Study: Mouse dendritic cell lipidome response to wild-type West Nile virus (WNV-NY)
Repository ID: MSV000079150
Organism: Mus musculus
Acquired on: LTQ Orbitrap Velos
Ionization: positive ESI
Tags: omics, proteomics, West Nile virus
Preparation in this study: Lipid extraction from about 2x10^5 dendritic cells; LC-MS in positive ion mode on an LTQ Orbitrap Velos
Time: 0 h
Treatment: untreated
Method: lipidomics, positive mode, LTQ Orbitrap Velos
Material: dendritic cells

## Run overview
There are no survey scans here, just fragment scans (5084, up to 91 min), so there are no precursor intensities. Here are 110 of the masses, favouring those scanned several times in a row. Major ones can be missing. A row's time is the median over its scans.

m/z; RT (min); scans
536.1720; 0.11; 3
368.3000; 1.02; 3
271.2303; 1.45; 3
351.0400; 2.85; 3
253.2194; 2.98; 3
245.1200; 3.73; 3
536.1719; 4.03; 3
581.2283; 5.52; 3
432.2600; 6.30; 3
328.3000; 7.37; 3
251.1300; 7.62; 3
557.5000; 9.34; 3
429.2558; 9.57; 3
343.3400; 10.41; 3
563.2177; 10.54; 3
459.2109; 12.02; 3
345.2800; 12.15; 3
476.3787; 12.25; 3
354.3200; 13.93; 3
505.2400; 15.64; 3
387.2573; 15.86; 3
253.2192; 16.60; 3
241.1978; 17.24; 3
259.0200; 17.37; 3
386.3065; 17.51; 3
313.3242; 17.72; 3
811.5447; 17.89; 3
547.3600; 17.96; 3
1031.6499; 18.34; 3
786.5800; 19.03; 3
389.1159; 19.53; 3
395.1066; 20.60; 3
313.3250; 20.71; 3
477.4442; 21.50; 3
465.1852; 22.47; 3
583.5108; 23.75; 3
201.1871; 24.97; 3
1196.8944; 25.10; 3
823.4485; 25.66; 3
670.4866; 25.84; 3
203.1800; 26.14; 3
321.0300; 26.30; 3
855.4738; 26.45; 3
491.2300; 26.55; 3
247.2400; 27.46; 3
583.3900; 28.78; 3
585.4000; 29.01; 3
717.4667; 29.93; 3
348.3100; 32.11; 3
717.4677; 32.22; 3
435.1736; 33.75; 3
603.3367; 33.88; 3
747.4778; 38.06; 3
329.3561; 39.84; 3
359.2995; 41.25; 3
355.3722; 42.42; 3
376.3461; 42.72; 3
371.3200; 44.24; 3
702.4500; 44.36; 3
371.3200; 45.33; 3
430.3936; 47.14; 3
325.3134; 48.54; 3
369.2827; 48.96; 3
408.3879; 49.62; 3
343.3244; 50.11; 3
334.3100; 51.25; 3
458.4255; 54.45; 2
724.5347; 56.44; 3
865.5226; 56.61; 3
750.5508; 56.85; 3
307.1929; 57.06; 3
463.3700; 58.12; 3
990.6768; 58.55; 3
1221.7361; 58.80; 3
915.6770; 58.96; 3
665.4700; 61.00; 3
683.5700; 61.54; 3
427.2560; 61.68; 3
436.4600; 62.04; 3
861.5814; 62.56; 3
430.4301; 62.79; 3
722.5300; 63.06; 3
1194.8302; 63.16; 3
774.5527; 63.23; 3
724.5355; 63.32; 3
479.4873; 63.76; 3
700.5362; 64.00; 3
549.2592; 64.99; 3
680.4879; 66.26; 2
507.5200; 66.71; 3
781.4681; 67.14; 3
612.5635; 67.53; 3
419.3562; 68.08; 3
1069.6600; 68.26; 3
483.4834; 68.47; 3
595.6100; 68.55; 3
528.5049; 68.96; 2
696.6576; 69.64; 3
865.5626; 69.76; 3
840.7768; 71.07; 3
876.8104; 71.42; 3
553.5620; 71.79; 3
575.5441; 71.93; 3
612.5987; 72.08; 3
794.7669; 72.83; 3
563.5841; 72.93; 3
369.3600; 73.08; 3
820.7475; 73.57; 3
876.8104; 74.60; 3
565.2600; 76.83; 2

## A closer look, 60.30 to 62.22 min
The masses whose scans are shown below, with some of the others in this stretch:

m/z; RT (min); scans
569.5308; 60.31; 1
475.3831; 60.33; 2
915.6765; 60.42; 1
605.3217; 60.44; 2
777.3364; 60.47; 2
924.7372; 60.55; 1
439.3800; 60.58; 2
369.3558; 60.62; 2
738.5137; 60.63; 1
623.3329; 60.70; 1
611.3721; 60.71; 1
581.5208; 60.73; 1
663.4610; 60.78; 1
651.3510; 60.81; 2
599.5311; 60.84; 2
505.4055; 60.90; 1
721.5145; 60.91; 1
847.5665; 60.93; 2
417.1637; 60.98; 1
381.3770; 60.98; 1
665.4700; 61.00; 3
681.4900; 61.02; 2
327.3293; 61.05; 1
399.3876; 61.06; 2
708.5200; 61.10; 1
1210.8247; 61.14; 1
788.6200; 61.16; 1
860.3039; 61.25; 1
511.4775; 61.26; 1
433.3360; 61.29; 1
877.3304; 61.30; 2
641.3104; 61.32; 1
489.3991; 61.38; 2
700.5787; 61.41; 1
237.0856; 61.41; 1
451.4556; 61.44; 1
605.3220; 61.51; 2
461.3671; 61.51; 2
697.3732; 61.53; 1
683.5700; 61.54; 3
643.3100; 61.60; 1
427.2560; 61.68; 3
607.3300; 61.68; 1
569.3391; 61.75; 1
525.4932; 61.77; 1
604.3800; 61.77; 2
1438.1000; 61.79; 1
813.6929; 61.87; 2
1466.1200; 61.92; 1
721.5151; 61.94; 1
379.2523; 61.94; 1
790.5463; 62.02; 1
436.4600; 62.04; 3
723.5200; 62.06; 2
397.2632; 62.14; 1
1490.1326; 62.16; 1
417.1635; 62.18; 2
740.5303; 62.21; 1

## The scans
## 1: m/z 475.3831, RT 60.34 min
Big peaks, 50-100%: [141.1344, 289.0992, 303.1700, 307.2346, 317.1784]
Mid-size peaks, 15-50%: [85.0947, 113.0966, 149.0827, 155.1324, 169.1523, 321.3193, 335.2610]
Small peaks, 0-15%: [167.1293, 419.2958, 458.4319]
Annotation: Ion formula C30H51O4+; adduct and structure open. A better scan would help confirm this. Some main peaks are unassigned, so the spectrum may be mixed.

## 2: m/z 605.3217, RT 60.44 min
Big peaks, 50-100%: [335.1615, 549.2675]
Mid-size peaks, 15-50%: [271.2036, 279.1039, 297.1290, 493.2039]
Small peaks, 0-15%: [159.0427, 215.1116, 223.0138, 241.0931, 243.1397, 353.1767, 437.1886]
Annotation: [M+H]+ of C33H50O6P2, probably Bis (2,4-di-tert-butylphenyl) pentaerythritol diphosphite, CC(C)(C)c1ccc(OP2OCC3(CO2)COP(Oc2ccc(C(C)(C)C)cc2C(C)(C)C)OC3)c(C(C)(C)C)c1. Likely class: Benzene and substituted derivatives. A better scan would help confirm this.
Structure candidates for C33H50O6P2 [M+H]+, most likely first: 0.73 Bis (2,4-di-tert-butylphenyl) pentaerythritol diphosphite, CC(C)(C)c1ccc(OP2OCC3(CO2)COP(Oc2ccc(C(C)(C)C)cc2C(C)(C)C)OC3)c(C(C)(C)C)c1; 0.27 none of these

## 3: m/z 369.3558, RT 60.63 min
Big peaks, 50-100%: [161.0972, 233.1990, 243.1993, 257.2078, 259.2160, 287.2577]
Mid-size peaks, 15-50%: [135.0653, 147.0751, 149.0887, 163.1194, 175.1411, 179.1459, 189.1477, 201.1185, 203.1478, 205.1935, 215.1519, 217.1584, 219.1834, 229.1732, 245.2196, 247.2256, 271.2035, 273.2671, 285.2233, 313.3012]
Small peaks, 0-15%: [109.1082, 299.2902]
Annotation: Ion formula C27H45+; adduct and structure open. A better scan would help confirm this. Some main peaks are unassigned, so the spectrum may be mixed.

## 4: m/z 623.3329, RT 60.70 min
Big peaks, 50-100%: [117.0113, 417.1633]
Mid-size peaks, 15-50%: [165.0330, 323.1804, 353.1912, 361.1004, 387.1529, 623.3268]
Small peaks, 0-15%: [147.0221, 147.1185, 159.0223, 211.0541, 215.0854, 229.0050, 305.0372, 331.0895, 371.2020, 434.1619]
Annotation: Ion formula probably C33H53O7P2+. This ion alone may not settle the call.
Peaks: 147.0221 C5H8O3P+; 147.1185 C11H15+; 159.0223 C6H8O3P+; 165.0330 C5H10O4P+; 211.0541 C10H12O3P+; 215.0854 C10H16O3P+; 353.1912 C19H30O4P+; 361.1004 C15H23O6P2+; 387.1529 C18H29O5P2+; 417.1633 C19H31O6P2+; 623.3268 precursor

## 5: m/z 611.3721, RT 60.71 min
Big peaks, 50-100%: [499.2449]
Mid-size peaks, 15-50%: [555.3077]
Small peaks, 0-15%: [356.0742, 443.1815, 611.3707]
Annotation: Ion formula probably C40H52O3P+. Likely class: Benzene and substituted derivatives.
Structure candidates for C40H51O3P [M+H]+, most likely first: 0.10 CC(C)(C)c1ccc(OP(Oc2ccc(-c3ccccc3)cc2)Oc2ccc(C(C)(C)C)cc2C(C)(C)C)c(C(C)(C)C)c1 (in silico); 0.90 none of these
Peaks: 443.1815 C28H28O3P+; 499.2449 C32H36O3P+; 555.3077 C36H44O3P+ loss of C4H8; 611.3707 precursor

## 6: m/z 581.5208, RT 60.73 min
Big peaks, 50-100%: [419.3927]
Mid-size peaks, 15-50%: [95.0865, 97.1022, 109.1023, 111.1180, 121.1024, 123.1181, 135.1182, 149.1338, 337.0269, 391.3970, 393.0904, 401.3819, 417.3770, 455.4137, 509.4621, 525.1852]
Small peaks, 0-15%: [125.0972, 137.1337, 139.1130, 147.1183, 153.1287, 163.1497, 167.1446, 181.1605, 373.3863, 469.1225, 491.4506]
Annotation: Ion formula probably C36H69O5+.
Peaks: 95.0865 C7H11+; 97.1022 C7H13+; 109.1023 C8H13+; 111.1180 C8H15+; 121.1024 C9H13+; 123.1181 C9H15+; 125.0972 C8H13O+; 135.1182 C10H15+; 137.1337 C10H17+; 139.1130 C9H15O+; 147.1183 C11H15+; 149.1338 C11H17+; 153.1287 C10H17O+; 163.1497 C12H19+; 167.1446 C11H19O+; 181.1605 C12H21O+; 373.3863 C27H49+; 391.3970 C27H51O+; 419.3927 C28H51O2+; 455.4137 C28H55O4+; 491.4506 C32H59O3+ loss of C4H10O2; 509.4621 C32H61O4+ loss of C4H8O

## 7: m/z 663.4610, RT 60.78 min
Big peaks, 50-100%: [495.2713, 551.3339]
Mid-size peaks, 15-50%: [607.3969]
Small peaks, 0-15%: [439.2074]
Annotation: [M+H]+ of C42H63O4P, probably Tris(2,4-di-tert-butylphenyl)phosphate, CC(C)(C)c1ccc(OP(=O)(Oc2ccc(C(C)(C)C)cc2C(C)(C)C)Oc2ccc(C(C)(C)C)cc2C(C)(C)C)c(C(C)(C)C)c1.
Structure candidates for C42H63O4P [M+H]+, most likely first: 0.80 Tris(2,4-di-tert-butylphenyl)phosphate, CC(C)(C)c1ccc(OP(=O)(Oc2ccc(C(C)(C)C)cc2C(C)(C)C)Oc2ccc(C(C)(C)C)cc2C(C)(C)C)c(C(C)(C)C)c1; 0.04 tris(3,5-ditert-butylphenyl) phosphate, CC(C)(C)c1cc(OP(=O)(Oc2cc(C(C)(C)C)cc(C(C)(C)C)c2)Oc2cc(C(C)(C)C)cc(C(C)(C)C)c2)cc(C(C)(C)C)c1; 0.16 none of these
Peaks: 439.2074 C26H32O4P+; 495.2713 C30H40O4P+; 551.3339 C34H48O4P+; 607.3969 C38H56O4P+ loss of C4H8

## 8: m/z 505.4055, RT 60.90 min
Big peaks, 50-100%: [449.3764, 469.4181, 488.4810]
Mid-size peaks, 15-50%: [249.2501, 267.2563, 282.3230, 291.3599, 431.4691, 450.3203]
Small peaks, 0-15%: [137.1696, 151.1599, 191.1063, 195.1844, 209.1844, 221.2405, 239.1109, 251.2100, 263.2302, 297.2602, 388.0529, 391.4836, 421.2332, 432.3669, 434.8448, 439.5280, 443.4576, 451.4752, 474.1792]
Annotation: Ion formula probably C30H53N2O4+. A better scan would help confirm this.

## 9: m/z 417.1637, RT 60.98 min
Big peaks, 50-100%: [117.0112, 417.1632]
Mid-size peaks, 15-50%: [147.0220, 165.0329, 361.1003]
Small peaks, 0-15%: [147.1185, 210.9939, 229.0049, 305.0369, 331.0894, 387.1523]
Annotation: [M+H]+ of C19H30O6P2; a weak lead is CC(C)(C)c1ccc(OP2OCC3(COP(O)OC3)CO2)c(C(C)(C)C)c1 or something close to it.
Structure candidates for C19H30O6P2 [M+H]+, most likely first: 0.35 CC(C)(C)c1ccc(OP2OCC3(COP(O)OC3)CO2)c(C(C)(C)C)c1; 0.03 CC(C)(C)c1cccc(C(C)(C)C)c1OP1OCC2(COP(O)OC2)CO1 (in silico); 0.62 none of these
Peaks: 147.0220 C5H8O3P+; 147.1185 C11H15+; 210.9939 C5H9O5P2+; 305.0369 C11H15O6P2+; 331.0894 C14H21O5P2+ loss of C5H10O; 361.1003 C15H23O6P2+ loss of C4H8; 387.1523 C18H29O5P2+ loss of CH2O; 417.1632 precursor

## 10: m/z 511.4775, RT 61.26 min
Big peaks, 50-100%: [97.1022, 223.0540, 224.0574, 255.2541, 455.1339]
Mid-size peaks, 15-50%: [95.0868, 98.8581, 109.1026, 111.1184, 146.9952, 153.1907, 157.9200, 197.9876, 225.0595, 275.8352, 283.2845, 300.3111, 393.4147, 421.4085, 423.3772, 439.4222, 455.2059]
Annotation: Small ions: 111.1184 C8H15+, 109.1026 C8H13+, 97.1022 C7H13+, 95.0868 C7H11+.

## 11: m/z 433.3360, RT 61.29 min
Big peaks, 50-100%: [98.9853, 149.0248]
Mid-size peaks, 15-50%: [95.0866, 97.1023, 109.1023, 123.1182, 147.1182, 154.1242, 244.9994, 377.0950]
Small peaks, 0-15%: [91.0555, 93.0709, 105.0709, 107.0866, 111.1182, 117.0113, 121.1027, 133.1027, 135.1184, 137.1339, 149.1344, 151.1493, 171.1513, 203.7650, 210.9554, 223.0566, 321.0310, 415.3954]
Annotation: Small ions: 149.1344 C11H17+, 111.1182 C8H15+, 97.1023 C7H13+, 91.0555 C7H7+.

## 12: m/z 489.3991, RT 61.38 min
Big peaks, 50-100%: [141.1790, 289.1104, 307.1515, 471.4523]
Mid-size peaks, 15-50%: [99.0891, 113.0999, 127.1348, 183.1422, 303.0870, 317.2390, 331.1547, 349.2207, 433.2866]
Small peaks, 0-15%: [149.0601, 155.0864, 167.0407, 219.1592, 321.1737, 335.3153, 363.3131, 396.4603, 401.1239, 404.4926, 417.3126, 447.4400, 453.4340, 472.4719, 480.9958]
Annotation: Ion formula C31H53O4+; adduct and structure open. A better scan would help confirm this. Some main peaks are unassigned, so the spectrum may be mixed.

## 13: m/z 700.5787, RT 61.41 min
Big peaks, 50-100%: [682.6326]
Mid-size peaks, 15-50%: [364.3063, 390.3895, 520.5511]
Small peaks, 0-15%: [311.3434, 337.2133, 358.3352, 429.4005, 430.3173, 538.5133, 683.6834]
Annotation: Ion formula probably C40H78NO8+. A better scan would help confirm this. Some main peaks are unassigned, so the spectrum may be mixed.

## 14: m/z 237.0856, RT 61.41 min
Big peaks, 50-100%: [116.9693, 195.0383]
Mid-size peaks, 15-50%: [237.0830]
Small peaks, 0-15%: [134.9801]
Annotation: Probably not a sample metabolite as such: calcium adduct ion, CaC8H21O3S+.

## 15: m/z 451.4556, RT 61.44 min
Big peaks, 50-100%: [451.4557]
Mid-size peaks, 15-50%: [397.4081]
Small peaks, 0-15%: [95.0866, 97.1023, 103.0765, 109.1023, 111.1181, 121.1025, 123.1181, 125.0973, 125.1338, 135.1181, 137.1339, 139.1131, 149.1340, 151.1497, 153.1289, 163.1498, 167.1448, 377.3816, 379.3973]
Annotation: Ranked ion formulas (unconfirmed): C30H59O2+ 0.53. Under C30H59O2+: peaks explained: 397.4081 C26H53O2+, 379.3973 C26H51O+, 377.3816 C26H49O+, 167.1448 C11H19O+, 163.1498 C12H19+, 153.1289 C10H17O+, 151.1497 C11H19+, 149.1340 C11H17+, 139.1131 C9H15O+, 137.1339 C10H17+, 135.1181 C10H15+, 125.1338 C9H17+, 125.0973 C8H13O+, 123.1181 C9H15+, 121.1025 C9H13+, 111.1181 C8H15+, 109.1023 C8H13+, 103.0765 C5H11O2+, 97.1023 C7H13+, 95.0866 C7H11+.

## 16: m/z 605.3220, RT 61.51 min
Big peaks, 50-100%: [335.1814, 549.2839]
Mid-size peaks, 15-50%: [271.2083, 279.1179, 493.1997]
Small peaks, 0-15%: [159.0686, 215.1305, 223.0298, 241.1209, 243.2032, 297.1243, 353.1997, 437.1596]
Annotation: [M+H]+ of C33H50O6P2, probably Bis (2,4-di-tert-butylphenyl) pentaerythritol diphosphite, CC(C)(C)c1ccc(OP2OCC3(CO2)COP(Oc2ccc(C(C)(C)C)cc2C(C)(C)C)OC3)c(C(C)(C)C)c1. Likely class: Benzene and substituted derivatives. A better scan would help confirm this.
Structure candidates for C33H50O6P2 [M+H]+, most likely first: 0.73 Bis (2,4-di-tert-butylphenyl) pentaerythritol diphosphite, CC(C)(C)c1ccc(OP2OCC3(CO2)COP(Oc2ccc(C(C)(C)C)cc2C(C)(C)C)OC3)c(C(C)(C)C)c1; 0.27 none of these
Peaks: 223.0298 C7H13O4P2+; 271.2083 C19H27O+; 493.1997 C25H35O6P2+

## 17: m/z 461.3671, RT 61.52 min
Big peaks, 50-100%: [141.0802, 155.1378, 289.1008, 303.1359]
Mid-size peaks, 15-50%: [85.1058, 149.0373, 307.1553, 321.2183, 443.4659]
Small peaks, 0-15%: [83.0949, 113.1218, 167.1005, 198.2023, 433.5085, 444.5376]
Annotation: Ion formula probably C29H49O4+. A better scan would help confirm this. Some main peaks are unassigned, so the spectrum may be mixed.

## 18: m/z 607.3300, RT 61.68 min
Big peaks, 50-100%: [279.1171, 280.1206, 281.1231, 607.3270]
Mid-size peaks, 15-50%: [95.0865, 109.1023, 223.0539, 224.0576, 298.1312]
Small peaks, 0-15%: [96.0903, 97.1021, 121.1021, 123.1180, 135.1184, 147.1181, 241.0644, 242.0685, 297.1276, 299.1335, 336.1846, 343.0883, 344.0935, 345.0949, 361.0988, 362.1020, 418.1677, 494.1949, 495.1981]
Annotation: Ion formula probably C33H51O6P2+. What was isolated is the M+2 isotope of that ion.

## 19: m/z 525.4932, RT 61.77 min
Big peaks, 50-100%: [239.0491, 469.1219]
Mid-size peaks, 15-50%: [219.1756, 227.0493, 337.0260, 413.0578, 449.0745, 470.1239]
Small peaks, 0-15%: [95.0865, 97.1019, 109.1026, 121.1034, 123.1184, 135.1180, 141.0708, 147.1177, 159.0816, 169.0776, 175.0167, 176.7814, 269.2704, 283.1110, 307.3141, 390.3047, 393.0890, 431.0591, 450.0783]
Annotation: Small ions: 123.1184 C9H15+, 109.1026 C8H13+, 97.1019 C7H13+.

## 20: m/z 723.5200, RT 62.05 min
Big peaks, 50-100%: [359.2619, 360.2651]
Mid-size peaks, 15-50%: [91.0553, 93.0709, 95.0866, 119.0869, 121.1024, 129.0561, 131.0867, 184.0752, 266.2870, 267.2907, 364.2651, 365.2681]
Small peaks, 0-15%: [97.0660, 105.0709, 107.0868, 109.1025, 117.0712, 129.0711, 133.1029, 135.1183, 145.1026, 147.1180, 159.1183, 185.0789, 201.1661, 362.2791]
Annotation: Ion formula C41H73NO7P+; adduct and structure open. What was isolated is the M+1 isotope of that ion.

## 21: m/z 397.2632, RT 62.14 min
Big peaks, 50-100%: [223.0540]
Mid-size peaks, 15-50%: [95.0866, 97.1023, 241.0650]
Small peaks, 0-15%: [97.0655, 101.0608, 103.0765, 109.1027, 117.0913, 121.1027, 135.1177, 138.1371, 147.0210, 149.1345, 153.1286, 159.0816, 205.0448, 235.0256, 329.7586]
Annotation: Small ions: 149.1345 C11H17+, 109.1027 C8H13+, 97.1023 C7H13+.

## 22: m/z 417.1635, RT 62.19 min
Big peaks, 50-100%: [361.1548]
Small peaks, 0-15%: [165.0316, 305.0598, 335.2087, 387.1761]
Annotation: Ion formula C19H31O6P2+; adduct and structure open. A better scan would help confirm this. Some main peaks are unassigned, so the spectrum may be mixed.

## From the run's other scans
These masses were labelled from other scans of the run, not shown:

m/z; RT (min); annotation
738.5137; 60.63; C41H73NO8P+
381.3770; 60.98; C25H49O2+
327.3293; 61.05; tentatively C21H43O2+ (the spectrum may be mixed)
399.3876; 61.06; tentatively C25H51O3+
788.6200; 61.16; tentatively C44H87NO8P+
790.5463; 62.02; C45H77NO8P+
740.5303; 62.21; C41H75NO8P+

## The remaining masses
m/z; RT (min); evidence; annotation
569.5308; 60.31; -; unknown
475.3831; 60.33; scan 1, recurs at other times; probably C30H51O4+ (the spectrum may be mixed) (perhaps background, or a peak's tail)
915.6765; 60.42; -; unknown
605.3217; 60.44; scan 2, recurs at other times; likely Bis (2,4-di-tert-butylphenyl) pentaerythritol diphosphite, C33H50O6P2 [M+H]+, usually a lab contaminant (perhaps background, or a peak's tail)
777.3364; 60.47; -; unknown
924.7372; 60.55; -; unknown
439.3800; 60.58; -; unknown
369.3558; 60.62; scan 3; probably C27H45+ (the spectrum may be mixed)
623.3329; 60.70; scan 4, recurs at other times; tentatively C33H53O7P2+ (perhaps background, or a peak's tail)
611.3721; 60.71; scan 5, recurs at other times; tentatively C40H52O3P+ (perhaps background, or a peak's tail)
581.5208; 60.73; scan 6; tentatively C36H69O5+
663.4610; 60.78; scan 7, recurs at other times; likely Tris(2,4-di-tert-butylphenyl)phosphate, C42H63O4P [M+H]+, usually a lab contaminant (perhaps background, or a peak's tail)
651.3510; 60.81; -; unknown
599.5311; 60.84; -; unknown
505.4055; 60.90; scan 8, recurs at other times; tentatively C30H53N2O4+ (perhaps background, or a peak's tail)
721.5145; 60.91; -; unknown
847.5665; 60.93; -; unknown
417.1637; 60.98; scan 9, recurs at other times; tentatively CC(C)(C)c1ccc(OP2OCC3(COP(O)OC3)CO2)c(C(C)(C)C)c1 or an isomer, C19H30O6P2 [M+H]+, usually a lab contaminant (perhaps background, or a peak's tail)
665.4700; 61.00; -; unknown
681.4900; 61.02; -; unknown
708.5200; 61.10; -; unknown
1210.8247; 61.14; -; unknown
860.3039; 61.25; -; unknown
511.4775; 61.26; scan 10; unknown
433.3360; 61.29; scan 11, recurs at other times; unknown (perhaps background, or a peak's tail)
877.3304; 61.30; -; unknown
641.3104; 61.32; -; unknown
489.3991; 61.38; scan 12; probably C31H53O4+ (the spectrum may be mixed)
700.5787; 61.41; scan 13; tentatively C40H78NO8+ (the spectrum may be mixed)
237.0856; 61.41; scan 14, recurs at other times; probably a calcium adduct ion (perhaps background, or a peak's tail)
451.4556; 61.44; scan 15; unknown
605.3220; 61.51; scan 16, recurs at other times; likely Bis (2,4-di-tert-butylphenyl) pentaerythritol diphosphite, C33H50O6P2 [M+H]+, usually a lab contaminant (perhaps background, or a peak's tail)
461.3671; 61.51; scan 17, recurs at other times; tentatively C29H49O4+ (the spectrum may be mixed) (perhaps background, or a peak's tail)
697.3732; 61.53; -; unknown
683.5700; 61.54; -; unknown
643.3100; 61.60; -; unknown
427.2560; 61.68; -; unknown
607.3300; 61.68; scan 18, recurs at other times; perhaps an isotope peak of C33H51O6P2+ (perhaps background, or a peak's tail)
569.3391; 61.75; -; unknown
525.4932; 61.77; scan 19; unknown
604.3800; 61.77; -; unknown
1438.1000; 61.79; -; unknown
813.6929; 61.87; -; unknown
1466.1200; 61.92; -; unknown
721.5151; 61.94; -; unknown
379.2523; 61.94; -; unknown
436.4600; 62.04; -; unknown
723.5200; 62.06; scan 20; perhaps an isotope peak of C41H73NO7P+
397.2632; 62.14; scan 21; unknown
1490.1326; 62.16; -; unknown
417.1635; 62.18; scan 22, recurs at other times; probably C19H31O6P2+ (the spectrum may be mixed) (perhaps background, or a peak's tail)